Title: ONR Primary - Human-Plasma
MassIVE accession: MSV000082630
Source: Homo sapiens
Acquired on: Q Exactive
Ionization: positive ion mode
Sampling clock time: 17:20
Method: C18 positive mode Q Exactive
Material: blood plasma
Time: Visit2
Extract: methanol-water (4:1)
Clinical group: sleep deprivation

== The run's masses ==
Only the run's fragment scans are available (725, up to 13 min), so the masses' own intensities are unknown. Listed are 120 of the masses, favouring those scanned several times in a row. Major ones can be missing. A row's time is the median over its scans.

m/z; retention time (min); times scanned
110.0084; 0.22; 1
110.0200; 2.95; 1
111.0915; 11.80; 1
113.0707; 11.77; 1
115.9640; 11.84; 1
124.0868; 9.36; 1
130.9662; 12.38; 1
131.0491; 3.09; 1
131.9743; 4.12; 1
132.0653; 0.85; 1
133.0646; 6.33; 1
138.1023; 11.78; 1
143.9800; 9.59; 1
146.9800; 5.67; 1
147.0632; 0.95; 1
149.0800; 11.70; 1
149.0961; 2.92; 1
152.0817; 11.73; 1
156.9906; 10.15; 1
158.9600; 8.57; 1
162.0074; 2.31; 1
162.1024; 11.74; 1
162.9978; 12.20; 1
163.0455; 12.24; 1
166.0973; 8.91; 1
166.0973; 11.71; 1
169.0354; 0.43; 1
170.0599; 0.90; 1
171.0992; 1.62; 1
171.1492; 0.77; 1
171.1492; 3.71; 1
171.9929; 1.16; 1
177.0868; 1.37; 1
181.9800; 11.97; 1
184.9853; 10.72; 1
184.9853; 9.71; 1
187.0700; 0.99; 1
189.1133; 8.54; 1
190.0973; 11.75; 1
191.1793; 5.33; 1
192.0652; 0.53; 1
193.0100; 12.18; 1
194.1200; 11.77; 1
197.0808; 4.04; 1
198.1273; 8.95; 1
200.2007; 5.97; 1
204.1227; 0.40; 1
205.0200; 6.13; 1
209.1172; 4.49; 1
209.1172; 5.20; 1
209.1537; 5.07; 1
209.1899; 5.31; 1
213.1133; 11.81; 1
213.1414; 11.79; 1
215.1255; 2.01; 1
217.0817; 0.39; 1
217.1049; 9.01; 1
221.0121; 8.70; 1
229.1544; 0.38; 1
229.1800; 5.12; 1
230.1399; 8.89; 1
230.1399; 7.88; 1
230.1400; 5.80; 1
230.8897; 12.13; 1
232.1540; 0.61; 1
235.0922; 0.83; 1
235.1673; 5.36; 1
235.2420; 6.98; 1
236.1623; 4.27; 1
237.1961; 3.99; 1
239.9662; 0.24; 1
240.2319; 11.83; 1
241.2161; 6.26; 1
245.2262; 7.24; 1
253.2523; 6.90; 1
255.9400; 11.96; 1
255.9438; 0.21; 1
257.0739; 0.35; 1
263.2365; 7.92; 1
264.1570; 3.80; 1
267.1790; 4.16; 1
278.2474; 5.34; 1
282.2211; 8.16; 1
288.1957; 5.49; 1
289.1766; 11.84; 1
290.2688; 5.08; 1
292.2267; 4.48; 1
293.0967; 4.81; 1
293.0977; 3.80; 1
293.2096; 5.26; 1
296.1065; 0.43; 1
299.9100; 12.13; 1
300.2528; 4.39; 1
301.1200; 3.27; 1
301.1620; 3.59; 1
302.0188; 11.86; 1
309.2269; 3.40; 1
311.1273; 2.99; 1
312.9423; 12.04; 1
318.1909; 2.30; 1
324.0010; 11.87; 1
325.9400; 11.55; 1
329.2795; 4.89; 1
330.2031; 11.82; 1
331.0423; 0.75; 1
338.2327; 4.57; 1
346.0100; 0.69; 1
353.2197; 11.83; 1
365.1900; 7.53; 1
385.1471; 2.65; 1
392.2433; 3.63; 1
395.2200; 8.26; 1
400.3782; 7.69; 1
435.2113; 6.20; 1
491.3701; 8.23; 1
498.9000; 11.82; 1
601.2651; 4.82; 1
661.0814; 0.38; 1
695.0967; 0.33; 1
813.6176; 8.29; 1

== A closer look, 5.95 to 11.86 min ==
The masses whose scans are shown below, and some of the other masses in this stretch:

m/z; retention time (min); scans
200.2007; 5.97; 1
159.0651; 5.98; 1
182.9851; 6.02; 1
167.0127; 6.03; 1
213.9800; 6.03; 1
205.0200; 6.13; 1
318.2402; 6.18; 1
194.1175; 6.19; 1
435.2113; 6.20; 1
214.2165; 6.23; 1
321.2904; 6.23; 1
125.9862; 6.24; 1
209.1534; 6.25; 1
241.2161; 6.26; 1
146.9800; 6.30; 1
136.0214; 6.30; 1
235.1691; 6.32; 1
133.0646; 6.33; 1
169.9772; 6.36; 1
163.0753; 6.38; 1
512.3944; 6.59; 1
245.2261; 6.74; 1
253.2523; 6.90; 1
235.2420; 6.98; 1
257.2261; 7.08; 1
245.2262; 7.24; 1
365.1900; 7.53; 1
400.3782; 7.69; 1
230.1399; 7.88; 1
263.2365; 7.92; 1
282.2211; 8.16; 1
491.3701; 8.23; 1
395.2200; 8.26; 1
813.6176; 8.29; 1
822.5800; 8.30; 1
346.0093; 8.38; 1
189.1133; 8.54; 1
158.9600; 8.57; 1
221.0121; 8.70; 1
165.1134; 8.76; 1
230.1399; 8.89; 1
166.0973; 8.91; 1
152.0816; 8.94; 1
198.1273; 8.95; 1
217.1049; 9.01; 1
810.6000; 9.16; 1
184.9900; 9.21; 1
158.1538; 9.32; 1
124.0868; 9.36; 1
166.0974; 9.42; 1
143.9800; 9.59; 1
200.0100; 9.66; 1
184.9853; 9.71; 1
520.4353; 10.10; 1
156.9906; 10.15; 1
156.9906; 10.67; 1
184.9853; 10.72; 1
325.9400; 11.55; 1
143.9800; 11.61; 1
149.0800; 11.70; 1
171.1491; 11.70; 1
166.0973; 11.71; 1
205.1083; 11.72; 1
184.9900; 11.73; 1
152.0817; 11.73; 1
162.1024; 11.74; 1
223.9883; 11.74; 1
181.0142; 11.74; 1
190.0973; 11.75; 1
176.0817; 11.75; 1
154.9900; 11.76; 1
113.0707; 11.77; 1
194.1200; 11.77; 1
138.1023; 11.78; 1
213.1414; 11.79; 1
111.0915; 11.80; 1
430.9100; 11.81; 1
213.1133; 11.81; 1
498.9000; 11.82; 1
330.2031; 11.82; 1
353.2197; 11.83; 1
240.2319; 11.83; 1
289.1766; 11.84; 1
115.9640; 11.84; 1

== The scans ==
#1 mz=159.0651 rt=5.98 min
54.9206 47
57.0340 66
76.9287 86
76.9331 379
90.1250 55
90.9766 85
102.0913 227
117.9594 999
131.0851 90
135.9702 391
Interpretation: Reads as inorganic or metal-containing ion.

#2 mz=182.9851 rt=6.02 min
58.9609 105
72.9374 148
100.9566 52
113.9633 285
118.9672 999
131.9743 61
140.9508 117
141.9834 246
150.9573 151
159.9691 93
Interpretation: Reads as inorganic or metal-containing ion.

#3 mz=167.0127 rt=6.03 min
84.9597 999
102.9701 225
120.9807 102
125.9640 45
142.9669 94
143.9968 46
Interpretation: Reads as inorganic or metal-containing ion.

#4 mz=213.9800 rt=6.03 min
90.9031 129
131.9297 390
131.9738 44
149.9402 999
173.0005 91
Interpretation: Reads as inorganic or metal-containing ion.

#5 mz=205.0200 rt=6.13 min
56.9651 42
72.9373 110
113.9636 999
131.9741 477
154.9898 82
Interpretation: Reads as inorganic or metal-containing ion.

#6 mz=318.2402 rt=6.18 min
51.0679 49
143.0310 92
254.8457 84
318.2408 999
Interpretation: Ion formula C18H33NNaO2+; adduct and structure open. This ion alone may not settle the call.

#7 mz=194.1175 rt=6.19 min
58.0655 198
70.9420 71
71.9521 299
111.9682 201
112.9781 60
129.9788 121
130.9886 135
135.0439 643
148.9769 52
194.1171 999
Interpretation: Likely formula C11H16NO2 ([M]+, ion C11H16NO2+).
Assigned peaks:
  m/z 58.0655 C3H8N+
  m/z 135.0439 C8H7O2+ (C3H9N lost)
  m/z 194.1171 C11H16NO2+ (precursor)
Candidates for C11H16NO2 [M]+, with the chance of each:
  (4-carboxyphenyl)methyl-trimethylazanium, C[N+](C)(C)Cc1ccc(C(=O)O)cc1 0.48
  (3-carboxyphenyl)methyl-trimethylazanium, C[N+](C)(C)Cc1cccc(C(=O)O)c1 0.03
  not listed 0.49

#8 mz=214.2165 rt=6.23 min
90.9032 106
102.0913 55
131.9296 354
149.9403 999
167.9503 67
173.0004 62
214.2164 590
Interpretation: Reads as inorganic or metal-containing ion.

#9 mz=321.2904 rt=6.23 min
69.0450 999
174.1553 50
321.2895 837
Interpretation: Likely formula C20H36N2O ([M+H]+, ion C20H37N2O+). A better scan would help confirm this.
Assigned peaks:
  m/z 69.0450 C3H5N2+
  m/z 321.2895 C20H37N2O+ (precursor)

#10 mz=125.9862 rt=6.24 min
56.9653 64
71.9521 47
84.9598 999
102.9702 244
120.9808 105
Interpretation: Probably not a sample metabolite as such: calcium adduct ion, CaC3H4NO2+.

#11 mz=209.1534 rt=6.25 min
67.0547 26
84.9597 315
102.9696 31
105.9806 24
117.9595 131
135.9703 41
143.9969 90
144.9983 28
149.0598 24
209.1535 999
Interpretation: Ion formula C13H21O2+; adduct and structure open. A better scan would help confirm this.

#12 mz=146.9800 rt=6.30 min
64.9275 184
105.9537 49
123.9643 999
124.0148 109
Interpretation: Reads as inorganic or metal-containing ion. A better scan would help confirm this.

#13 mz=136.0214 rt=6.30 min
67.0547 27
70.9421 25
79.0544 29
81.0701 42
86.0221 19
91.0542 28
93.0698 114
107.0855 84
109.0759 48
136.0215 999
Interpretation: Best ion formula, uncertain: C7H6NS+.

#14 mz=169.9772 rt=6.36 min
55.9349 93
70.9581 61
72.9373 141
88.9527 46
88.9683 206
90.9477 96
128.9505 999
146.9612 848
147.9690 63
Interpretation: Reads as inorganic or metal-containing ion.

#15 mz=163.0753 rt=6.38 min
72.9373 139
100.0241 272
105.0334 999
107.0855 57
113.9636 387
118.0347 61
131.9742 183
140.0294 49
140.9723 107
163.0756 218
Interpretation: Ion formula C10H11O2+; adduct and structure open.

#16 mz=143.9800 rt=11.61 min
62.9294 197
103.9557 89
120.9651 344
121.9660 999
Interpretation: Reads as inorganic or metal-containing ion.

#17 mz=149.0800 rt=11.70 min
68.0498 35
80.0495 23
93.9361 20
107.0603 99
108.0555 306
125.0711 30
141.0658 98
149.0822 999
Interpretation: Fragments with one fitting formula: 80.0495 C5H6N+, 68.0498 C4H6N+. No confident formula. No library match.

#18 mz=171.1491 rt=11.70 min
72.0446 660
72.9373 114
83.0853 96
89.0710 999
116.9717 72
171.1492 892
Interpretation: [M+H]+ of C9H18N2O; best candidate, uncertain: 3-Cyclohexyl-1,1-dimethylurea, CN(C)C(=O)NC1CCCCC1.
Assigned peaks:
  m/z 72.0446 C3H6NO+ (C6H13N lost)
  m/z 83.0853 C6H11+ (C3H8N2O lost)
  m/z 89.0710 C3H9N2O+ (C6H10 lost)
  m/z 171.1492 C9H19N2O+ (precursor)
Candidates for C9H18N2O [M+H]+, with the chance of each:
  3-Cyclohexyl-1,1-dimethylurea, CN(C)C(=O)NC1CCCCC1 0.66
  not listed 0.34

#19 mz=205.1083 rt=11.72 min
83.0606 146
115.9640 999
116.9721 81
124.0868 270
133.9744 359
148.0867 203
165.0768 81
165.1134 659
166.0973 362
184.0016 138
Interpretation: Best ion formula, uncertain: C10H13N4O+. This ion alone may not settle the call.
Assigned peaks:
  m/z 83.0606 C4H7N2+
  m/z 124.0868 C6H10N3+ (C4H3NO lost)
  m/z 148.0867 C8H10N3+ (C2H3NO lost)
  m/z 165.0768 C7H9N4O+ (C3H4 lost)
  m/z 166.0973 C8H12N3O+ (C2HN lost)

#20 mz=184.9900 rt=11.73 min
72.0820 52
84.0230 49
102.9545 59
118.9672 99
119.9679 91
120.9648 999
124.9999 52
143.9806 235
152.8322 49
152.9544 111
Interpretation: Reads as inorganic or metal-containing ion.

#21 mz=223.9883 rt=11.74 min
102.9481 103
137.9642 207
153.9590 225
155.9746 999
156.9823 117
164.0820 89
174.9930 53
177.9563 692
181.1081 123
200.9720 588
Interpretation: Reads as inorganic or metal-containing ion.

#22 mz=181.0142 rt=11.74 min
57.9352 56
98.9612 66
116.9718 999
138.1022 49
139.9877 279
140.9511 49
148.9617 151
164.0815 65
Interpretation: Reads as inorganic or metal-containing ion.

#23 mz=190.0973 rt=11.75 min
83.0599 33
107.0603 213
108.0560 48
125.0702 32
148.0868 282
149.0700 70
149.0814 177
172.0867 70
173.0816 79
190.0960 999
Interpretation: Likely formula C10H11N3O ([M+H]+, ion C10H12N3O+).
Assigned peaks:
  m/z 83.0599 C4H7N2+
  m/z 107.0603 C6H7N2+ (C4H5NO lost)
  m/z 108.0560 C5H6N3+ (C5H6O lost)
  m/z 125.0702 C6H9N2O+ (C4H3N lost)
  m/z 148.0868 C8H10N3+ (C2H2O lost)
  m/z 149.0700 C8H9N2O+ (C2H3N lost)
  m/z 172.0867 C10H10N3+ (H2O lost)
  m/z 190.0960 C10H12N3O+ (precursor)
Candidates for C10H11N3O [M+H]+, with the chance of each:
  Cc1cc(C)n2c(=O)cc(C)nc2n1 (in silico) 0.10
  not listed 0.90

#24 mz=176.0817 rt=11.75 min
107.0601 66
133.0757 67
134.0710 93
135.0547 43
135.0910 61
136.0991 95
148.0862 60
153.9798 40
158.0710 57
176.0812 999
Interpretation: Ion formula C9H10N3O+; adduct and structure open.
Assigned peaks:
  m/z 107.0601 C6H7N2+ (C3H3NO lost)
  m/z 133.0757 C8H9N2+ (HNCO lost)
  m/z 134.0710 C7H8N3+ (C2H2O lost)
  m/z 135.0547 C7H7N2O+ (C2H3N lost)
  m/z 148.0862 C8H10N3+ (CO lost)
  m/z 158.0710 C9H8N3+ (H2O lost)
  m/z 176.0812 C9H10N3O+ (precursor)

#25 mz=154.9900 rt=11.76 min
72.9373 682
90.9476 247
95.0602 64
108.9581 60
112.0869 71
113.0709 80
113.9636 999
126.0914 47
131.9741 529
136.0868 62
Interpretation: Reads as inorganic or metal-containing ion.

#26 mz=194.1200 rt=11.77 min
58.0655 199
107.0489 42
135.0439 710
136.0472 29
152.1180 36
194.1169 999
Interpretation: Likely formula C11H15NO2 ([M+H]+, ion C11H16NO2+).
Assigned peaks:
  m/z 58.0655 C3H8N+
  m/z 107.0489 C7H7O+ (C4H9NO lost)
  m/z 135.0439 C8H7O2+ (C3H9N lost)
  m/z 194.1169 C11H16NO2+ (precursor)

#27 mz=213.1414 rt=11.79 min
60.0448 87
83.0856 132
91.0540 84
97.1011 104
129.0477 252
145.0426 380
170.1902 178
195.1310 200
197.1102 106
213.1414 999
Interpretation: Precursor loses H2O to 195.1310. Fragments with one fitting formula: 97.1011 C7H13+, 83.0856 C6H11+. No confident formula. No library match.

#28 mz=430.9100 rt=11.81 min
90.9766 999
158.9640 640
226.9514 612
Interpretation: Reads as salt cluster ion.

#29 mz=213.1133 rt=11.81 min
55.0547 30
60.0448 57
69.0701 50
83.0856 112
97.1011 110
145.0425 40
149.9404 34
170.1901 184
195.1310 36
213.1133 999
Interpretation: Reads as inorganic or metal-containing ion. A better scan would help confirm this.

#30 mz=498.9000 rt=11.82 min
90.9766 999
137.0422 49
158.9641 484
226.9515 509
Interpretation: Reads as salt cluster ion.

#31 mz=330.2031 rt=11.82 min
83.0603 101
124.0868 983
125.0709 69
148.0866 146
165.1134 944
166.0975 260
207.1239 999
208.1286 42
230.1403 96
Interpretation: Fragments with one fitting formula: 166.0975 C8H12N3O+, 165.1134 C8H13N4+, 125.0709 C6H9N2O+, 124.0868 C6H10N3+, 83.0603 C4H7N2+. Tentative formulas, best first: C16H24N7O+ 0.13. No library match.

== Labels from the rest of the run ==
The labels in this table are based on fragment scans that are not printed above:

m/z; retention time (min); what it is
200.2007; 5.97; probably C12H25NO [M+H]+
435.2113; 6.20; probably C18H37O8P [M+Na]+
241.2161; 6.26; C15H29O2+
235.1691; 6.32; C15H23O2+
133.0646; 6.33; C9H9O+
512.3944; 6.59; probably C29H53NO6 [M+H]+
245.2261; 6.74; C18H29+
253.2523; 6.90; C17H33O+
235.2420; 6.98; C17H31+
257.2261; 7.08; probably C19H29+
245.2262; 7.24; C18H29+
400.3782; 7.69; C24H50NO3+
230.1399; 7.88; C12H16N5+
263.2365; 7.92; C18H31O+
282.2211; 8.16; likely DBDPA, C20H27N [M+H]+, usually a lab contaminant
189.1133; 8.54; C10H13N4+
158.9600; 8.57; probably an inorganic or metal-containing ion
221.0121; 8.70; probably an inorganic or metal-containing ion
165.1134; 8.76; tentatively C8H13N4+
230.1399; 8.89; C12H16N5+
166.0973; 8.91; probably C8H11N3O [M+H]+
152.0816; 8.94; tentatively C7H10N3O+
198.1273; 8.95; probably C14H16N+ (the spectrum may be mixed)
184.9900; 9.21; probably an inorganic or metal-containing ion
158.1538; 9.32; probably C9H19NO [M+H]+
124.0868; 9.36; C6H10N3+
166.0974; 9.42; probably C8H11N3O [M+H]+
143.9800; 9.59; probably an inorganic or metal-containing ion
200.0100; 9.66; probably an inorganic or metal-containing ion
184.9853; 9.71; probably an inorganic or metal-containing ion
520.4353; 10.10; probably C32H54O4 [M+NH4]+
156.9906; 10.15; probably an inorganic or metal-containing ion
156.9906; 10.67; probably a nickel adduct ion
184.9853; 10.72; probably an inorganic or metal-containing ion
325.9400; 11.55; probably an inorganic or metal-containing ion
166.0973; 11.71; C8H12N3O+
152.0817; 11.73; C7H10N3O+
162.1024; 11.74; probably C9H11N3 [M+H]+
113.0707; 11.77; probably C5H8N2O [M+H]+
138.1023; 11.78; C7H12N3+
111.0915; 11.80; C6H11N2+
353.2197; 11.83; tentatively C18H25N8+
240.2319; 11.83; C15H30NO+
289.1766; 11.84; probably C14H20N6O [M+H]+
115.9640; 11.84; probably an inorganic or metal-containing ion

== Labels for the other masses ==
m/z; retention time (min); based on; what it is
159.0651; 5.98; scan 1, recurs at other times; probably an inorganic or metal-containing ion (perhaps background, or a peak's tail)
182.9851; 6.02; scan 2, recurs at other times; probably an inorganic or metal-containing ion (perhaps background, or a peak's tail)
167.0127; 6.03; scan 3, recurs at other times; probably an inorganic or metal-containing ion (perhaps background, or a peak's tail)
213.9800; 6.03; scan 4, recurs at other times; probably an inorganic or metal-containing ion (perhaps background, or a peak's tail)
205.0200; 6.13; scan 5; probably an inorganic or metal-containing ion
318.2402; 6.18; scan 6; probably C18H33NNaO2+
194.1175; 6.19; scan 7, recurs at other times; probably C11H16NO2 [M]+ (perhaps background, or a peak's tail)
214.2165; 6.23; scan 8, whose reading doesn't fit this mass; unassigned
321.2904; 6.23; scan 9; probably C20H36N2O [M+H]+
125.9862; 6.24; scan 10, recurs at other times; probably a calcium adduct ion (perhaps background, or a peak's tail)
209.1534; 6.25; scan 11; probably C13H21O2+
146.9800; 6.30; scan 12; probably an inorganic or metal-containing ion
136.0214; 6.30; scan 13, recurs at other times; tentatively C7H6NS+ (perhaps background, or a peak's tail)
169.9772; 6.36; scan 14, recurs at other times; probably an inorganic or metal-containing ion (perhaps background, or a peak's tail)
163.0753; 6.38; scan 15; probably C10H11O2+
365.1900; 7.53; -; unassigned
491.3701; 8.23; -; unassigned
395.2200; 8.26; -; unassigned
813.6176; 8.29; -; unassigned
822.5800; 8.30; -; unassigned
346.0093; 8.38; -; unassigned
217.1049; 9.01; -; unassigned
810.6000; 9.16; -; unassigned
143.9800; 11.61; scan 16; probably an inorganic or metal-containing ion
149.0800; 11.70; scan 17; unassigned
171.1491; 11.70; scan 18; tentatively 3-Cyclohexyl-1,1-dimethylurea, C9H18N2O [M+H]+
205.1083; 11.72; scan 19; tentatively C10H13N4O+
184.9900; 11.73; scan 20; probably an inorganic or metal-containing ion
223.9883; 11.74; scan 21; probably an inorganic or metal-containing ion
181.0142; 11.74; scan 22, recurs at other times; probably an inorganic or metal-containing ion (perhaps background, or a peak's tail)
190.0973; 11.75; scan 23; probably C10H11N3O [M+H]+
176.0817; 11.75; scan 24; C9H10N3O+
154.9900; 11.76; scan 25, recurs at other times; probably an inorganic or metal-containing ion (perhaps background, or a peak's tail)
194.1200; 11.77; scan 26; probably C11H15NO2 [M+H]+
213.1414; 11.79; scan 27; unassigned
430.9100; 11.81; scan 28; probably a salt cluster ion
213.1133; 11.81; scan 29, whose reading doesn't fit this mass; unassigned
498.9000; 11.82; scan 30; probably a salt cluster ion
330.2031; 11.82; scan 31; unassigned